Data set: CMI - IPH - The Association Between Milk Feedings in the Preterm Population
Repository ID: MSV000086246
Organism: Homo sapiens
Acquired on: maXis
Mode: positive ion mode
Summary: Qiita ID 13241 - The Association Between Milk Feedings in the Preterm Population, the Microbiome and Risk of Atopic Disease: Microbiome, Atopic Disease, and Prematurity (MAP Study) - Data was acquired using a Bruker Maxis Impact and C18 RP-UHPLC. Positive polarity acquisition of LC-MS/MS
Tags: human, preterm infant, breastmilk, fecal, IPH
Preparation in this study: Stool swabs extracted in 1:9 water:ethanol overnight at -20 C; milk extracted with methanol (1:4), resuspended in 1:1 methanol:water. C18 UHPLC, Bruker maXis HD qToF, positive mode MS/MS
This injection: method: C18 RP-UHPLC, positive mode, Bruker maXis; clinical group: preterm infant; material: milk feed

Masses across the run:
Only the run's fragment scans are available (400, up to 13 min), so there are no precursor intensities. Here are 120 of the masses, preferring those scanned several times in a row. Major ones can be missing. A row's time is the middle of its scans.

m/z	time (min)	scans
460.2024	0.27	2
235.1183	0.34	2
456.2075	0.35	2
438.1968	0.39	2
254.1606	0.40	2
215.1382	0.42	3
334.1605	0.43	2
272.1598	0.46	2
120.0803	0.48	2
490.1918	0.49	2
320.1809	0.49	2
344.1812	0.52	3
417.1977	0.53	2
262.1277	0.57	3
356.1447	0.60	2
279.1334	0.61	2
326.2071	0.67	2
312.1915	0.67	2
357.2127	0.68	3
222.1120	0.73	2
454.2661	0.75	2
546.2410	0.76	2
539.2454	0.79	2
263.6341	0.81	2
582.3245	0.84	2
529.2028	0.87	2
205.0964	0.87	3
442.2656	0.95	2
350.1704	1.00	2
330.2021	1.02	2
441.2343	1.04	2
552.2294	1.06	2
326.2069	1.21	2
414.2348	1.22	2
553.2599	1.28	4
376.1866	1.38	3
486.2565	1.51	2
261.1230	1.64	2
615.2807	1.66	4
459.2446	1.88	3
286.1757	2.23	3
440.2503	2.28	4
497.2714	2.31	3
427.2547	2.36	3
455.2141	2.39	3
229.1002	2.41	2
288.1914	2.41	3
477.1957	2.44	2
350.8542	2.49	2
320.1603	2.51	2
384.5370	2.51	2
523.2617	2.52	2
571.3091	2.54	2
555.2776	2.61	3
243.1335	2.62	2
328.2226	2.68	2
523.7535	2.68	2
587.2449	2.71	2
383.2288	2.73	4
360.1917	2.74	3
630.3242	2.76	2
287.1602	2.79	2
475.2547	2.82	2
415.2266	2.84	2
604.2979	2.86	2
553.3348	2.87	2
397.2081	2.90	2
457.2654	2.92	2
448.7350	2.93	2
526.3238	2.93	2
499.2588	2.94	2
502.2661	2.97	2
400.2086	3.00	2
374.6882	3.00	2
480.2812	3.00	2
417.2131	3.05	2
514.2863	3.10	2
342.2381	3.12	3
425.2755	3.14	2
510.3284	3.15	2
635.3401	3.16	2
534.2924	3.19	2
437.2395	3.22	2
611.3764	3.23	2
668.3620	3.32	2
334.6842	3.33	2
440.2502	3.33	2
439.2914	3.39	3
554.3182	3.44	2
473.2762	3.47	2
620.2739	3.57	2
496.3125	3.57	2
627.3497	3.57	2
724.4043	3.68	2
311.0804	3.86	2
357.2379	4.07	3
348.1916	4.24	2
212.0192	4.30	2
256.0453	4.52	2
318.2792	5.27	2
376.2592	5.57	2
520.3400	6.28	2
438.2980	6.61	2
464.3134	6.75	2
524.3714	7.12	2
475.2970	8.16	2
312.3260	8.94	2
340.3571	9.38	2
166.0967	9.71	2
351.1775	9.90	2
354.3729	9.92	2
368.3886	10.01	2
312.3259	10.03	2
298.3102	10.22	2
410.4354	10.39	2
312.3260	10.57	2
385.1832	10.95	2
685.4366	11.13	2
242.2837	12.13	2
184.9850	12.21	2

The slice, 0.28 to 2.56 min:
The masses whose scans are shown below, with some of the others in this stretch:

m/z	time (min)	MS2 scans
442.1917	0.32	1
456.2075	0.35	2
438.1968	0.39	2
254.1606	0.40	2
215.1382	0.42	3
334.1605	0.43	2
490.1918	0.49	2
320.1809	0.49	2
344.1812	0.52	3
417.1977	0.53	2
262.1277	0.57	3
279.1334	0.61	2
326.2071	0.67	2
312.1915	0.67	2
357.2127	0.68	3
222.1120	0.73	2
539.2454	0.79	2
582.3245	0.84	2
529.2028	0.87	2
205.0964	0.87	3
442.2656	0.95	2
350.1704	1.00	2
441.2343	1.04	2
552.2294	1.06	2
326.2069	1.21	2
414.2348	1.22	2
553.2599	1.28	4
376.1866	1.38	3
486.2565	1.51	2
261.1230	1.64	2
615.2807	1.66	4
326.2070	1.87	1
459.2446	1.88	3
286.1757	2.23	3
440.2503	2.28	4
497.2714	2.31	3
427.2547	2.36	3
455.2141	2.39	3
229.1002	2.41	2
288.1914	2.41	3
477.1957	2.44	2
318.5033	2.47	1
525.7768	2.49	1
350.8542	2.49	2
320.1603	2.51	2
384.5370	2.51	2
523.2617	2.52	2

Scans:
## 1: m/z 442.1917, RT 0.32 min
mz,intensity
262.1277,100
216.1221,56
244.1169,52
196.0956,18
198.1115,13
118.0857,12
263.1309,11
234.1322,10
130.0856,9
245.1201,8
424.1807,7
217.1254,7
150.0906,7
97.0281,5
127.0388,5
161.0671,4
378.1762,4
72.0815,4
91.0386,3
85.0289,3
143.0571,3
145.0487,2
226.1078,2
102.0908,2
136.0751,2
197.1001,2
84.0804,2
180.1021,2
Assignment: Fragments: 262.1277 C11H20NO6+, 244.1169 C11H18NO5+, 216.1221 C10H18NO4+, 196.0956 C10H14NO3+. Likely formula C17H31NO12 ([M+H]+, ion C17H32NO12+).

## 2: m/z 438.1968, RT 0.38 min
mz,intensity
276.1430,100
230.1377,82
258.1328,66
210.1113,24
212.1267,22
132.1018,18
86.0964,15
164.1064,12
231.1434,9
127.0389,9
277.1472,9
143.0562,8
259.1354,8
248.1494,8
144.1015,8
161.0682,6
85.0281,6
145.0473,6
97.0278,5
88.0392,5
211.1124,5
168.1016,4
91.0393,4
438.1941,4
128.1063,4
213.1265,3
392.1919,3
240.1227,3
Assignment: Assigned product ions: 276.1430 C12H22NO6+, 258.1328 C12H20NO5+, 230.1377 C11H20NO4+. The ion is C18H32NO11+.
Possible structures for C18H33NO12 [M+H-H2O]+ (probability):
CC(C)CC(NCC1(O)OC(CO)C(OC2OC(CO)C(O)C(O)C2O)C1O)C(=O)O, p=10%
CC(C)CC(NCC1(O)OCC(O)C(OC2OC(CO)C(O)C(O)C2O)C1O)C(=O)O, p=4%
not listed, p=86%

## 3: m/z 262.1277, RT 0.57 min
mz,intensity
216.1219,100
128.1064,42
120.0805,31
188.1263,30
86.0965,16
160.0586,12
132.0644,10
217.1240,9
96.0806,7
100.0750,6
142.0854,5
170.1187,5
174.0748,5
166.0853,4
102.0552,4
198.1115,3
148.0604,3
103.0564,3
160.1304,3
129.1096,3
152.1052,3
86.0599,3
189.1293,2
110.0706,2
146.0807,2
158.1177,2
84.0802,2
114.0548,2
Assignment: Peaks explained: 216.1219 C10H18NO4+, 188.1263 C9H18NO3+, 128.1064 C7H14NO+, 120.0805 C8H10N+. Likely formula C11H19NO6 ([M+H]+, ion C11H20NO6+). Class: Carboxylic acids and derivatives.

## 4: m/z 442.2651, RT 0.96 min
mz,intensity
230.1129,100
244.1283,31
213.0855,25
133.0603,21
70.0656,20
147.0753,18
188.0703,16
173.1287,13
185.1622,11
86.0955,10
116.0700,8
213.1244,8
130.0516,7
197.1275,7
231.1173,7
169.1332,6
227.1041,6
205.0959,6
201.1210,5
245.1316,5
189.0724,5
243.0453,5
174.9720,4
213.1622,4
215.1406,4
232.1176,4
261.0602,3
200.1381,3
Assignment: Peaks explained: 244.1283 C10H18N3O4+, 230.1129 C9H16N3O4+, 213.0855 C9H13N2O4+, 147.0753 C5H11N2O3+, 133.0603 C4H9N2O3+, 70.0656 C4H8N+. Likely formula C20H35N5O6 ([M+H]+, ion C20H36N5O6+).
Possible structures for C20H35N5O6 [M+H]+ (probability):
CCC(C)C(N)C(=O)NC(C(=O)N1CCCC1C(=O)NC(CC(N)=O)C(=O)O)C(C)C (in silico), p=8%
CC(C)CC(N)C(=O)NC(C(=O)N1CCCC1C(=O)NC(CC(N)=O)C(=O)O)C(C)C (in silico), p=4%
not listed, p=88%

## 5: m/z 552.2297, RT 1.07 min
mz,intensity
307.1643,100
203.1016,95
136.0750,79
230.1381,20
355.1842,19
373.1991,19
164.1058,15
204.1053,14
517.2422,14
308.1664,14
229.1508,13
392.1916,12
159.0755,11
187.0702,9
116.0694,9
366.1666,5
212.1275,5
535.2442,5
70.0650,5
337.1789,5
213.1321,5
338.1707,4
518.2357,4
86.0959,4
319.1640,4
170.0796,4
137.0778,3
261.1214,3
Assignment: Fragment formulas: 307.1643 C16H23N2O4+, 203.1016 C8H15N2O4+, 136.0750 C8H10NO+. Tentatively CC(NC(=O)C(N)CC(=O)O)C(=O)NC(Cc1ccc(O)cc1)C(=O)N1CCCC1C(=O)NC(CO)C(=O)O or a related isomer (C24H33N5O10, [M+H]+). Class: Polypeptides.
Possible structures for C24H33N5O10 [M+H]+ (probability):
CC(NC(=O)C(N)CC(=O)O)C(=O)NC(Cc1ccc(O)cc1)C(=O)N1CCCC1C(=O)NC(CO)C(=O)O, p=15%
not listed, p=85%

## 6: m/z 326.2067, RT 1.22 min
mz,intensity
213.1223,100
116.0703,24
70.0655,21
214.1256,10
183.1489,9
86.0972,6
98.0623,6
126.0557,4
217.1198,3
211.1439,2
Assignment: Assigned product ions: 213.1223 C10H17N2O3+, 116.0703 C5H10NO2+. Tentatively Ile-Pro-Pro, CCC(C)C(N)C(=O)N1CCCC1C(=O)N1CCCC1C(=O)O or a related isomer (C16H27N3O4, [M+H]+). Class: Polypeptides.
Possible structures for C16H27N3O4 [M+H]+ (probability):
Ile-Pro-Pro, CCC(C)C(N)C(=O)N1CCCC1C(=O)N1CCCC1C(=O)O, p=34%
Leu-Pro-Pro, CC(C)CC(N)C(=O)N1CCCC1C(=O)N1CCCC1C(=O)O, p=30%
not listed, p=36%

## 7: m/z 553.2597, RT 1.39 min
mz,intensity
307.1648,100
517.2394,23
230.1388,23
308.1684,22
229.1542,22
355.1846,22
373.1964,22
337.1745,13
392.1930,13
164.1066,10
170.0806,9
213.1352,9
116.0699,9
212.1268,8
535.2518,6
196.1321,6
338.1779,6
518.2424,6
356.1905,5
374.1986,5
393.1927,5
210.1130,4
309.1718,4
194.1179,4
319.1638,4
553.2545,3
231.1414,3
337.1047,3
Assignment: Losses from the precursor: 2 H2O to 517.2394, C6H12O6 to 373.1964, C12H20O10 to 229.1542. Fragment formulas: 517.2394 C23H37N2O11+, 230.1388 C11H20NO4+, 229.1542 C11H21N2O3+. Best ion formula, uncertain: C23H41N2O13+.

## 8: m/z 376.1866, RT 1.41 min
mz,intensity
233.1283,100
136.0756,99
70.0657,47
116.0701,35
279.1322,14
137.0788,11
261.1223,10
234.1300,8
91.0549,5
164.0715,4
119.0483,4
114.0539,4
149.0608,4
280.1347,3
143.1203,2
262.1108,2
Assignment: Assigned product ions: 233.1283 C13H17N2O2+, 136.0756 C8H10NO+. Tentatively Pro-Tyr-Pro, O=C(NC(Cc1ccc(O)cc1)C(=O)N1CCCC1C(=O)O)C1CCCN1 or a related isomer (C19H25N3O5, [M+H]+). Class: Polypeptides.

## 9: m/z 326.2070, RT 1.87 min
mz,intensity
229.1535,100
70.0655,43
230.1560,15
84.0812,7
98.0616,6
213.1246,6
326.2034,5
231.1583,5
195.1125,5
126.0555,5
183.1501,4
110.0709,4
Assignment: Assigned product ions: 229.1535 C11H21N2O3+, 195.1125 C10H15N2O2+, 84.0812 C5H10N+, 70.0655 C4H8N+. Tentatively Pro-Pro-Ile, CCC(C)C(NC(=O)C1CCCN1C(=O)C1CCCN1)C(=O)O or a related isomer (C16H27N3O4, [M+H]+). Class: Polypeptides.
Possible structures for C16H27N3O4 [M+H]+ (probability):
Pro-Pro-Ile, CCC(C)C(NC(=O)C1CCCN1C(=O)C1CCCN1)C(=O)O, p=9%
Pro-Pro-Leu, CC(C)CC(NC(=O)C1CCCN1C(=O)C1CCCN1)C(=O)O, p=8%
not listed, p=83%

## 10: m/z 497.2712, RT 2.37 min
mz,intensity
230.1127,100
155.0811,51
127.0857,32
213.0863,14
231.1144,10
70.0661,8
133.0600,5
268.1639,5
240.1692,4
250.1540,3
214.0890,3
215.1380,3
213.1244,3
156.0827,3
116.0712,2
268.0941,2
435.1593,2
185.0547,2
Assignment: Tentatively CCC(C)C(NC(=O)C1CCCN1C(=O)CN)C(=O)N1CCCC1C(=O)NC(CC(N)=O)C(=O)O or a related isomer (C22H36N6O7, [M+H]+). Class: Polypeptides.

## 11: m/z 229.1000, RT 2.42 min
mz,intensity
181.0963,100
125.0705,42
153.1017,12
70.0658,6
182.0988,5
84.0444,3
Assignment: Losses from the precursor: CH4S to 181.0963. Peaks explained: 181.0963 C9H13N2O2+, 125.0705 C6H9N2O+. Tentatively cyclo(methionylpropyl), CSCCC1NC(=O)C2CCCN2C1=O or a related isomer (C10H16N2O2S, [M+H]+).

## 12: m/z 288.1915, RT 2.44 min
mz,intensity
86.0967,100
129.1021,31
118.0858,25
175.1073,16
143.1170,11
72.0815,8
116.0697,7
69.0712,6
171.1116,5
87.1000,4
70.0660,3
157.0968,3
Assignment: Assigned product ions: 175.1073 C7H15N2O3+, 143.1170 C7H15N2O+, 129.1021 C6H13N2O+, 118.0858 C5H12NO2+, 86.0967 C5H12N+, 72.0815 C4H10N+. Tentatively Ile-Gly-Val, CCC(C)C(N)C(=O)NCC(=O)NC(C(=O)O)C(C)C or a related isomer (C13H25N3O4, [M+H]+). Class: Polypeptides.

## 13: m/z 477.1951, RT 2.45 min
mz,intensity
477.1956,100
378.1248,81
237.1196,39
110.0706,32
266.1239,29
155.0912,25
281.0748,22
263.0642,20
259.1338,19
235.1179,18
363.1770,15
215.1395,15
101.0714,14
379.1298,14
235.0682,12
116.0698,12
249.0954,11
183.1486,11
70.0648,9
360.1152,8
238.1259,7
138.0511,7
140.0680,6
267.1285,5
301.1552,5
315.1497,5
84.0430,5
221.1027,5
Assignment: Fragments: 378.1248 C15H21N3NaO7+, 110.0706 C5H8N3+. Likely formula C20H30N4O8 ([M+Na]+, ion C20H30N4NaO8+).
Possible structures for C20H30N4O8 [M+Na]+ (probability):
CC(C)C(NC(=O)C1CCCN1C(=O)C(CCC(=O)O)NC(=O)C1CCC(=O)N1)C(=O)O (in silico), p=13%
not listed, p=87%

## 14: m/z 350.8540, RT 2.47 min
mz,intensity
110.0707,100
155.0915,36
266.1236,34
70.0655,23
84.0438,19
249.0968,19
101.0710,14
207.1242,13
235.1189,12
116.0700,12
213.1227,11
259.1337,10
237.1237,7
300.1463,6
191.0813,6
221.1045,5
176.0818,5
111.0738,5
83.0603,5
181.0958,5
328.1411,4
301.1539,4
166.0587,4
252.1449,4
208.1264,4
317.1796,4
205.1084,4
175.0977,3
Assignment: Low-mass fragments fit 116.0700 C5H10NO2+, 101.0710 C4H9N2O+, 84.0438 C4H6NO+, 70.0655 C4H8N+. Possible markers: 84.0438 (glutamate or glutamine fragment), 70.0655 (proline immonium).

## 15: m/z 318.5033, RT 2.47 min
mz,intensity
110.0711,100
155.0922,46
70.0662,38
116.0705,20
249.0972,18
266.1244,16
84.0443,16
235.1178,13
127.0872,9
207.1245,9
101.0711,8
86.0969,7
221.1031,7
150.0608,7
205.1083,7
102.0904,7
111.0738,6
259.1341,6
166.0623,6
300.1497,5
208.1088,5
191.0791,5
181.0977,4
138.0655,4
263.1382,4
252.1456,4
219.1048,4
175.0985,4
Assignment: Low-mass fragments fit 116.0705 C5H10NO2+, 101.0711 C4H9N2O+, 86.0969 C5H12N+, 84.0443 C4H6NO+, 70.0662 C4H8N+. Possible markers: 84.0443 (glutamate or glutamine fragment), 70.0662 (proline immonium).

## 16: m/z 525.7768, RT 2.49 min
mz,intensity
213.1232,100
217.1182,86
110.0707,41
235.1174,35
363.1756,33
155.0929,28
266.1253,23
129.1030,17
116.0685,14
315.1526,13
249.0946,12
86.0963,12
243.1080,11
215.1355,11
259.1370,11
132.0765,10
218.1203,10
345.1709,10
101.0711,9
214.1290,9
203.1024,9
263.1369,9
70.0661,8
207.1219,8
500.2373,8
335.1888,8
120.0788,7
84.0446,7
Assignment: Low-mass fragments fit 129.1030 C6H13N2O+, 101.0711 C4H9N2O+, 86.0963 C5H12N+, 84.0446 C4H6NO+, 70.0661 C4H8N+.

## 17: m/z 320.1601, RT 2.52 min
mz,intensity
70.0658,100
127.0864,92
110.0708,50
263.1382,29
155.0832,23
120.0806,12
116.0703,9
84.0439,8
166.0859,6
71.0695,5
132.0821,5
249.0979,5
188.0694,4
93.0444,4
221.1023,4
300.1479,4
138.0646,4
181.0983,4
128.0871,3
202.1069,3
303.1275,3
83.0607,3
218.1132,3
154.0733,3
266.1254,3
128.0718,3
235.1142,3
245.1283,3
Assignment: Peaks explained: 127.0864 C6H11N2O+, 70.0658 C4H8N+. Likely Gly-Pro-Phe, NCC(=O)N1CCCC1C(=O)NC(Cc1ccccc1)C(=O)O or a close isomer (C16H21N3O4, [M+H]+). Class: Polypeptides.

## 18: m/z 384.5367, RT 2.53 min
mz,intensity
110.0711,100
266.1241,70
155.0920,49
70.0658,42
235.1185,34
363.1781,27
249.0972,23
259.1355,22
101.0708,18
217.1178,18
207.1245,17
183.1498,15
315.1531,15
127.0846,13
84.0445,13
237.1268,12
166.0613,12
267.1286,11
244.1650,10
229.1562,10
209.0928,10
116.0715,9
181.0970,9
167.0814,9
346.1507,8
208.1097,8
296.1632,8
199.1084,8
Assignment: Low-mass fragments fit 101.0708 C4H9N2O+, 84.0445 C4H6NO+, 70.0658 C4H8N+. Possible markers: 70.0658 (proline immonium).

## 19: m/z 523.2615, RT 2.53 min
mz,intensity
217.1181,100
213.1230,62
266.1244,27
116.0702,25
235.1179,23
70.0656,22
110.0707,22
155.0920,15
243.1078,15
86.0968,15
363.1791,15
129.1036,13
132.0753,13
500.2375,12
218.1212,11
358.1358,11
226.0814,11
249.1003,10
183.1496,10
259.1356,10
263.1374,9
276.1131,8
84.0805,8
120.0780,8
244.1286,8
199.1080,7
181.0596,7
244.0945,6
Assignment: Low-mass fragments fit 116.0702 C5H10NO2+, 86.0968 C5H12N+, 84.0805 C5H10N+, 70.0656 C4H8N+. Possible markers: 70.0656 (proline immonium).

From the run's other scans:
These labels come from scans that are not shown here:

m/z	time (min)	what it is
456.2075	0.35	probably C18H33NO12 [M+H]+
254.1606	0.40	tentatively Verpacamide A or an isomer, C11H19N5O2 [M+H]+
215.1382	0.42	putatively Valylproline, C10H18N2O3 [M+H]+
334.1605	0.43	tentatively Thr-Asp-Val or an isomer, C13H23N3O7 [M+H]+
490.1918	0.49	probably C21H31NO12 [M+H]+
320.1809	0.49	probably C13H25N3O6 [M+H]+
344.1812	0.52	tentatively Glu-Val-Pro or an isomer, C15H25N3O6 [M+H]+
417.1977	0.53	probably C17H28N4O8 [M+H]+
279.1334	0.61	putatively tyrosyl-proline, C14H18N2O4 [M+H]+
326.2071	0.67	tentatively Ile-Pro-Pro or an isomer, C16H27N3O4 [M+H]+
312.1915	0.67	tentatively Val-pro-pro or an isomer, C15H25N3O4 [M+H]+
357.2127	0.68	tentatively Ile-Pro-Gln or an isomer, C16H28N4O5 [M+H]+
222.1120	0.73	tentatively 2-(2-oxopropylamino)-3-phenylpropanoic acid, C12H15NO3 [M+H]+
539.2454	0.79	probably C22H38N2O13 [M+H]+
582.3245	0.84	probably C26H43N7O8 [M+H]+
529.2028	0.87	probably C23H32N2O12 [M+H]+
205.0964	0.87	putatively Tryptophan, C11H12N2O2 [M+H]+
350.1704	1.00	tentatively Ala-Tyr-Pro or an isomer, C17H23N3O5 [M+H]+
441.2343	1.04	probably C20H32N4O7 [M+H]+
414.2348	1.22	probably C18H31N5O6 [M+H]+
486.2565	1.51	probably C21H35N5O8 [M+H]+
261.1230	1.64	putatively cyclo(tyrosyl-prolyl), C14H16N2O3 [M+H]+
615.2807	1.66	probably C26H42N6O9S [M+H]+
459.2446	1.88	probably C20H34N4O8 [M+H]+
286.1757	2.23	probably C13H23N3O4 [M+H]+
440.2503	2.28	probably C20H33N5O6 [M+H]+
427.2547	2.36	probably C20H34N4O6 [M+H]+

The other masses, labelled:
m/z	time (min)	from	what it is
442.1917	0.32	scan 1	probably C17H31NO12 [M+H]+
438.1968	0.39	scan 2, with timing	probably [M+H-H2O]+ of the molecule that gives 456.2075 (C18H33NO12)
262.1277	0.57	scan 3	probably C11H19NO6 [M+H]+
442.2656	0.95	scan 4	probably C20H35N5O6 [M+H]+
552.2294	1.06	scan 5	tentatively CC(NC(=O)C(N)CC(=O)O)C(=O)NC(Cc1ccc(O)cc1)C(=O)N1CCCC1C(=O)NC(CO)C(=O)O or an isomer, C24H33N5O10 [M+H]+
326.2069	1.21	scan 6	tentatively Ile-Pro-Pro or an isomer, C16H27N3O4 [M+H]+
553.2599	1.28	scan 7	tentatively C23H41N2O13+
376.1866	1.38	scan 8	tentatively Pro-Tyr-Pro or an isomer, C19H25N3O5 [M+H]+
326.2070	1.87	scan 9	tentatively Pro-Pro-Ile or an isomer, C16H27N3O4 [M+H]+
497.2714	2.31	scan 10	tentatively CCC(C)C(NC(=O)C1CCCN1C(=O)CN)C(=O)N1CCCC1C(=O)NC(CC(N)=O)C(=O)O or an isomer, C22H36N6O7 [M+H]+
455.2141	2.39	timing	probably [M+H]+ of the molecule that gives 477.1957 (C20H30N4O8)
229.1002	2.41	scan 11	tentatively cyclo(methionylpropyl) or an isomer, C10H16N2O2S [M+H]+
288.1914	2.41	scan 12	tentatively Ile-Gly-Val or an isomer, C13H25N3O4 [M+H]+
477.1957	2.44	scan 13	probably C20H30N4O8 [M+Na]+
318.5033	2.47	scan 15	unassigned
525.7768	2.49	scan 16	unassigned
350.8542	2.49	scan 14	unassigned
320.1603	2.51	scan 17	likely Gly-Pro-Phe or an isomer, C16H21N3O4 [M+H]+
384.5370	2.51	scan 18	unassigned
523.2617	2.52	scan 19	unassigned

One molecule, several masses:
- At 0.35 min, 2 masses probably come from one molecule, C18H33NO12: 456.2075 [M+H]+ and 438.1968 [M+H-H2O]+.
- At 2.44 min, 2 masses probably come from one molecule, C20H30N4O8: 477.1957 [M+Na]+ and 455.2141 [M+H]+.